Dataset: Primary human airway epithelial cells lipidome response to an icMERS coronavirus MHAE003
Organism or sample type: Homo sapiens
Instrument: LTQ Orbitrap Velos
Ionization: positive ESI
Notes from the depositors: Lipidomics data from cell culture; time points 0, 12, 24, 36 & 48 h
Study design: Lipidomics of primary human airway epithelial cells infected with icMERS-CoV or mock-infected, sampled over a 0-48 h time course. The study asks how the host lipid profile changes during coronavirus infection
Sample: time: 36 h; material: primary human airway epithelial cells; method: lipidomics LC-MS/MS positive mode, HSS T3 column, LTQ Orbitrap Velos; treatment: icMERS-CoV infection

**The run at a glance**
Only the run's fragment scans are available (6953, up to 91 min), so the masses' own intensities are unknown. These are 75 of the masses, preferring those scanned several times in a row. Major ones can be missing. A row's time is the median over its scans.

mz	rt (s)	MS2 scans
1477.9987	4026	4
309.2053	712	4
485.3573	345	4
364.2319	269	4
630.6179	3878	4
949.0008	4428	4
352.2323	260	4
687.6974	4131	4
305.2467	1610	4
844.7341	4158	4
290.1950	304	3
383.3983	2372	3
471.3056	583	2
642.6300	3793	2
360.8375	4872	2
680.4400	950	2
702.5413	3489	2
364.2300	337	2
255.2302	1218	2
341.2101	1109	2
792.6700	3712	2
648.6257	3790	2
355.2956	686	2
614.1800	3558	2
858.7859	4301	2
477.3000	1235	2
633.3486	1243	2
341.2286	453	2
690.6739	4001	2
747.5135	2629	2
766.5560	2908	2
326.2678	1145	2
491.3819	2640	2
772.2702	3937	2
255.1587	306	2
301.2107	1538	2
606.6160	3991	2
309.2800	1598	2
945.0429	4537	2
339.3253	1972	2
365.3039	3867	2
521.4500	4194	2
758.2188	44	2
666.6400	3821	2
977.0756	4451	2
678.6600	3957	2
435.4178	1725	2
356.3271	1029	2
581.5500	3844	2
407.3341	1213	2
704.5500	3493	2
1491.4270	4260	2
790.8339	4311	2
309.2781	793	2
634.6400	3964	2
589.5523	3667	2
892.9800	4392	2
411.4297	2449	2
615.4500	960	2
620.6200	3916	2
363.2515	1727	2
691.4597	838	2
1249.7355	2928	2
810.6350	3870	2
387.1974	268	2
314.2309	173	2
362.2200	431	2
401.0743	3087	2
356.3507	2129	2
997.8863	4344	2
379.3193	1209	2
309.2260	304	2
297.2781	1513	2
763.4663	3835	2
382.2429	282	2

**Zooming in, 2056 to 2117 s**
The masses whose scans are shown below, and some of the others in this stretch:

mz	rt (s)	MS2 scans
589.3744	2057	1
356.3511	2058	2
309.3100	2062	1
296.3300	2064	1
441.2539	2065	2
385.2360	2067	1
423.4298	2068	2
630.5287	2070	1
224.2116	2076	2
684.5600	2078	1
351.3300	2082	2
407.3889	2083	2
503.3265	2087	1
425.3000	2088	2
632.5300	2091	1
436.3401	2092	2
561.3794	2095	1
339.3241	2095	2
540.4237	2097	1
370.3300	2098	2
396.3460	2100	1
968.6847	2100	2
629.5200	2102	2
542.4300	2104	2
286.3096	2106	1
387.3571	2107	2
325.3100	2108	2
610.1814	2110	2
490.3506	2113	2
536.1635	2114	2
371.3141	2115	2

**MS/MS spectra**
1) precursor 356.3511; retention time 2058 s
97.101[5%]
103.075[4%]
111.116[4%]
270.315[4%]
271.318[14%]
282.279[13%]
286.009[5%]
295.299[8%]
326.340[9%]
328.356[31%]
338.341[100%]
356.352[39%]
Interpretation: Ion C22H46NO2+, likely [M+H]+ of C22H45NO2; structure open. (p = 0.96).
Peaks: m/z 97.101 C7H13+; m/z 103.075 C5H11O2+; m/z 111.116 C8H15+; m/z 270.315 C18H40N+ (C4H6O2 lost); m/z 282.279 C18H36NO+ (C4H10O lost); m/z 295.299 C20H39O+ (C2H7NO lost); m/z 326.340 C21H44NO+ (CH2O lost); m/z 328.356 C21H46NO+ (CO lost); m/z 338.341 C22H44NO+ (H2O lost); m/z 356.352 C22H46NO2+ precursor
Structure candidates for C22H45NO2 [M+H]+, most likely first: Arachidoyl Ethanolamide, CCCCCCCCCCCCCCCCCCCC(=O)NCCO: 0.16; 3-hydroxy-N-octadecylbutanamide, CCCCCCCCCCCCCCCCCCNC(=O)CC(C)O: 0.03; none of these: 0.81

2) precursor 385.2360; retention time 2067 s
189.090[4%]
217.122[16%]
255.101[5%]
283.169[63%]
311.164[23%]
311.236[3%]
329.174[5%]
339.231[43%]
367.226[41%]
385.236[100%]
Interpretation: Ion formula C24H33O4+; adduct and structure open. (p = 1.00).
Peaks: m/z 189.090 C12H13O2+ (C12H20O2 lost); m/z 217.122 C14H17O2+ (C10H16O2 lost); m/z 255.101 C16H15O3+ (C8H18O lost); m/z 283.169 C19H23O2+ (C5H10O2 lost); m/z 311.164 C20H23O3+ (C4H10O lost); m/z 311.236 C22H31O+ (C2H2O3 lost); m/z 329.174 C20H25O4+ (C4H8 lost); m/z 339.231 C23H31O2+ (CH2O2 lost); m/z 367.226 C24H31O3+ (H2O lost); m/z 385.236 C24H33O4+ precursor

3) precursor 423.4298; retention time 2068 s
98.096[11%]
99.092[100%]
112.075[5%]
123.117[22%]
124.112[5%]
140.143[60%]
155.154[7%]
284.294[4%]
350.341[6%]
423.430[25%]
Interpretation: [M+H]+ of C27H54N2O; a weak lead is N-(2,2,6,6-tetramethylpiperidin-4-yl)octadecanamide, CCCCCCCCCCCCCCCCCC(=O)NC1CC(C)(C)NC(C)(C)C1 or something close to it. (p = 0.65).
Peaks: m/z 98.096 C6H12N+; m/z 99.092 C5H11N2+; m/z 112.075 C6H10NO+; m/z 123.117 C9H15+; m/z 124.112 C8H14N+; m/z 140.143 C9H18N+; m/z 155.154 C9H19N2+; m/z 284.294 C18H38NO+ (C9H17N lost); m/z 350.341 C23H44NO+ (C4H11N lost); m/z 423.430 C27H55N2O+ precursor

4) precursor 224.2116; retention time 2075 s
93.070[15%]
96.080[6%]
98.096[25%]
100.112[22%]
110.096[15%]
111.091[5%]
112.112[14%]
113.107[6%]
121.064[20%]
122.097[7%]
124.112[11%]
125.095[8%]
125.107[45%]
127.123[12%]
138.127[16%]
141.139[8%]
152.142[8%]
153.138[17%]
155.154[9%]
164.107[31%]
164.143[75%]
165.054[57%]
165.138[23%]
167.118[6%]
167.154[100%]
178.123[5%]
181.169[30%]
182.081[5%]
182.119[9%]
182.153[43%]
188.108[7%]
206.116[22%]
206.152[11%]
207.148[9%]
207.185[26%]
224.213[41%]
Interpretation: Ion C13H26N3+, likely [M+H]+ of C13H25N3; structure open. (p = 0.84).
Peaks: m/z 93.070 C7H9+ (C6H17N3 lost); m/z 96.080 C6H10N+ (C7H16N2 lost); m/z 98.096 C6H12N+ (C7H14N2 lost); m/z 100.112 C6H14N+ (C7H12N2 lost); m/z 110.096 C7H12N+ (C6H14N2 lost); m/z 111.091 C6H11N2+ (C7H15N lost); m/z 112.112 C7H14N+ (C6H12N2 lost); m/z 113.107 C6H13N2+ (C7H13N lost); m/z 122.097 C8H12N+ (C5H14N2 lost); m/z 124.112 C8H14N+ (C5H12N2 lost); m/z 125.107 C7H13N2+ (C6H13N lost); m/z 127.123 C7H15N2+ (C6H11N lost); m/z 138.127 C9H16N+ (C4H10N2 lost); m/z 141.139 C8H17N2+ (C5H9N lost); m/z 152.142 C10H18N+ (C3H8N2 lost); m/z 153.138 C9H17N2+ (C4H9N lost); m/z 155.154 C9H19N2+ (C4H7N lost); m/z 164.143 C11H18N+ (C2H8N2 lost); m/z 165.138 C10H17N2+ (C3H9N lost); m/z 167.154 C10H19N2+ (C3H7N lost); m/z 181.169 C11H21N2+ (C2H5N lost); m/z 207.185 C13H23N2+ (NH3 lost); m/z 224.213 C13H26N3+ precursor
Structure candidates for C13H25N3 [M+H]+, most likely first: CC(C)C1N2CC3(C)CN1CC(C)(C2)C3N: 0.11; none of these: 0.89

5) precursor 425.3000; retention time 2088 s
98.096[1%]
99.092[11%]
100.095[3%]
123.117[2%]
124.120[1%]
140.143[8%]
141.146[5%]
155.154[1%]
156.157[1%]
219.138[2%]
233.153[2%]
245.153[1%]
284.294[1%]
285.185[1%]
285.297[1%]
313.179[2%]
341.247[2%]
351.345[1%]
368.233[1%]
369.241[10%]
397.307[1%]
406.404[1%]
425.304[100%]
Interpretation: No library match. No confident formula. Small ions: 155.154 C9H19N2+, 140.143 C9H18N+, 123.117 C9H15+, 99.092 C5H11N2+, 98.096 C6H12N+.

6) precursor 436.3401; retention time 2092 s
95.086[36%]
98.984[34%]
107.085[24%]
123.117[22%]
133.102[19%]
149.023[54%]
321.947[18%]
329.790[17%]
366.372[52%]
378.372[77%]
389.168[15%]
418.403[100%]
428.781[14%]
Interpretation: Best ion formula, uncertain: C26H46NO4+. This scan alone may not settle the call.

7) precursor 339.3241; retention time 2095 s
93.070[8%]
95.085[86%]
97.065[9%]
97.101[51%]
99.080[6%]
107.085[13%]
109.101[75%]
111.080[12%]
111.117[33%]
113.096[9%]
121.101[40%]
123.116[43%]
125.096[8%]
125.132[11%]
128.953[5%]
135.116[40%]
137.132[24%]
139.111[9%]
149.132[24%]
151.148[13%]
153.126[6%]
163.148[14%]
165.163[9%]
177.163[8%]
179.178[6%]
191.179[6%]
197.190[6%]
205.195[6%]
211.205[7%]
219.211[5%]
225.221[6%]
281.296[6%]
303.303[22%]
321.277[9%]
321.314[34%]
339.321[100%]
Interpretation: C22H42O2, [M+H]+: FA 22:1 or an isomer (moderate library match).
Peaks: m/z 93.070 C7H9+; m/z 95.085 C7H11+; m/z 97.065 C6H9O+; m/z 97.101 C7H13+; m/z 99.080 C6H11O+; m/z 107.085 C8H11+; m/z 109.101 C8H13+; m/z 111.080 C7H11O+; m/z 111.117 C8H15+; m/z 113.096 C7H13O+; m/z 121.101 C9H13+; m/z 123.116 C9H15+; m/z 125.132 C9H17+; m/z 135.116 C10H15+; m/z 137.132 C10H17+; m/z 149.132 C11H17+; m/z 151.148 C11H19+ (C11H24O2 lost); m/z 163.148 C12H19+; m/z 165.163 C12H21+ (C10H22O2 lost); m/z 177.163 C13H21+; m/z 179.178 C13H23+ (C9H20O2 lost); m/z 303.303 C22H39+ (2 H2O lost); m/z 321.314 C22H41O+ (H2O lost)

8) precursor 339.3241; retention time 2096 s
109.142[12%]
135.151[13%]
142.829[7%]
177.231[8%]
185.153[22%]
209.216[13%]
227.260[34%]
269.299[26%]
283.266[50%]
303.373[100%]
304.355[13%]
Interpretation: Best ion formula, uncertain: C22H43O2+. Much of the strong signal is not assigned to this ion.

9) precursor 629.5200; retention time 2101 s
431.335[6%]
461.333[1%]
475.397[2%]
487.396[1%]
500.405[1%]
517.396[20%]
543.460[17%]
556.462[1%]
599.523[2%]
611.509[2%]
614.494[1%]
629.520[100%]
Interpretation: Reads as inorganic or metal-containing ion. This scan alone may not settle the call. (p = 0.78)

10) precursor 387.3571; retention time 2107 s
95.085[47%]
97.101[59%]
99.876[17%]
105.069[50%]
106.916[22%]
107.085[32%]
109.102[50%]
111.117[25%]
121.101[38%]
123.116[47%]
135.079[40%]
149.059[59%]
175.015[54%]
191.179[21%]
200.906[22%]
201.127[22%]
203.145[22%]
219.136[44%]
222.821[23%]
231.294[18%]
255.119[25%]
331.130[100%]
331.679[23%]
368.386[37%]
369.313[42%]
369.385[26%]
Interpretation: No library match. No confident formula. Small ions: 123.116 C9H15+, 121.101 C9H13+, 111.117 C8H15+, 109.102 C8H13+, 107.085 C8H11+, 105.069 C8H9+, 97.101 C7H13+, 95.085 C7H11+.

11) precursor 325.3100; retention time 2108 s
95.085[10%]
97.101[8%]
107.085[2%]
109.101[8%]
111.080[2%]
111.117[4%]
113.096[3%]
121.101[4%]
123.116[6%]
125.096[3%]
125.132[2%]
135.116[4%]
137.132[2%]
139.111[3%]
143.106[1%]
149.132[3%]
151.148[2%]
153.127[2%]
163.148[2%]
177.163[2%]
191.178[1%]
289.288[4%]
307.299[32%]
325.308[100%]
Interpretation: Ion C21H41O2+, likely [M+H]+ of C21H40O2; structure open. (p = 0.94).
Peaks: m/z 95.085 C7H11+; m/z 97.101 C7H13+; m/z 107.085 C8H11+; m/z 109.101 C8H13+; m/z 111.080 C7H11O+; m/z 111.117 C8H15+; m/z 113.096 C7H13O+; m/z 121.101 C9H13+; m/z 123.116 C9H15+; m/z 125.096 C8H13O+; m/z 125.132 C9H17+; m/z 135.116 C10H15+; m/z 137.132 C10H17+ (C11H24O2 lost); m/z 139.111 C9H15O+ (C12H26O lost); m/z 143.106 C8H15O2+ (C13H26 lost); m/z 149.132 C11H17+; m/z 151.148 C11H19+ (C10H22O2 lost); m/z 153.127 C10H17O+ (C11H24O lost); m/z 163.148 C12H19+; m/z 177.163 C13H21+; m/z 289.288 C21H37+ (2 H2O lost); m/z 307.299 C21H39O+ (H2O lost); m/z 325.308 C21H41O2+ precursor

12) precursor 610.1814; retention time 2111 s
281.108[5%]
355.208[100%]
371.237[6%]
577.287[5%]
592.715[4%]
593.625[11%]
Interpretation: Reads as siloxane background ion. This scan alone may not settle the call. (p = 0.93)

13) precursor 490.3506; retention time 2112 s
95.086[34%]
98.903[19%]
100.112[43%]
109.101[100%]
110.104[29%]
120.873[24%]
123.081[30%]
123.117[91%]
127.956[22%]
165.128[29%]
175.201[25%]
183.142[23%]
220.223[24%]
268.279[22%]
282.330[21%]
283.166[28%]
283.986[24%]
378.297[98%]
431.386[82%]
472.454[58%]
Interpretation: Best ion formula, uncertain: C29H48NO5+.

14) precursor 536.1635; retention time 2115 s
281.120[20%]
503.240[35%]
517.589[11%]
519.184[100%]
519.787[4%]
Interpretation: Reads as siloxane background ion. This scan alone may not settle the call. (p = 0.93)

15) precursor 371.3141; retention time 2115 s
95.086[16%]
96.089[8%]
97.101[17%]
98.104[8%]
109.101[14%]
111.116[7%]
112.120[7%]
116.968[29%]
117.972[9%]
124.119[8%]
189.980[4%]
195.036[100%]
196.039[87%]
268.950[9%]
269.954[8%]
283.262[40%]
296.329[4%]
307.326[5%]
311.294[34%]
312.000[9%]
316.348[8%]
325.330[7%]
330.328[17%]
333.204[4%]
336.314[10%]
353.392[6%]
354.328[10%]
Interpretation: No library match. No confident formula. Neutral losses: C2H4O2 to 311.294. Small ions: 111.116 C8H15+, 109.101 C8H13+, 97.101 C7H13+, 95.086 C7H11+.

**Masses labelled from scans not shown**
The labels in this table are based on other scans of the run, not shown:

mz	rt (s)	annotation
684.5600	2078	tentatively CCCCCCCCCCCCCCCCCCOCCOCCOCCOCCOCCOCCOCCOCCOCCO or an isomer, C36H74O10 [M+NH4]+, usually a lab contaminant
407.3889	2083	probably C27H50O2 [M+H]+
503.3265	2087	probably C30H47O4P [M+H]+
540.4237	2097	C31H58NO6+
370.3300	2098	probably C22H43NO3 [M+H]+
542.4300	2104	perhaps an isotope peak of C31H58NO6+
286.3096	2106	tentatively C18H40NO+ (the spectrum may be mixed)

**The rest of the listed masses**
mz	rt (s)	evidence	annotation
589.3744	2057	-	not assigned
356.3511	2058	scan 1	probably C22H45NO2 [M+H]+
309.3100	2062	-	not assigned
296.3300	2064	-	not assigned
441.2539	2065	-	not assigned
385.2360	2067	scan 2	C24H33O4+
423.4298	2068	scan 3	tentatively N-(2,2,6,6-tetramethylpiperidin-4-yl)octadecanamide or an isomer, C27H54N2O [M+H]+, usually a lab contaminant
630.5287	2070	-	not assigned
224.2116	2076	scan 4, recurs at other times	probably C13H25N3 [M+H]+ (perhaps background, or a peak's tail)
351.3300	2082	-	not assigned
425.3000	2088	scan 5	not assigned
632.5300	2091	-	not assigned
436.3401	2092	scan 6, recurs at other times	tentatively C26H46NO4+ (perhaps background, or a peak's tail)
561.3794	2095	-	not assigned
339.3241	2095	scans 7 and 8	tentatively FA 22:1 or an isomer, C22H42O2 [M+H]+
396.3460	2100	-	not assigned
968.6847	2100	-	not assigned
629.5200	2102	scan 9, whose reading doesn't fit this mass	not assigned
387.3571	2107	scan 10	not assigned
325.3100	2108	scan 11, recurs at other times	probably C21H40O2 [M+H]+ (perhaps background, or a peak's tail)
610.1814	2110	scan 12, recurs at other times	probably a siloxane background ion (perhaps background, or a peak's tail)
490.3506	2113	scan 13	tentatively C29H48NO5+
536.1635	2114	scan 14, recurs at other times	probably a siloxane background ion (perhaps background, or a peak's tail)
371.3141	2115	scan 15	not assigned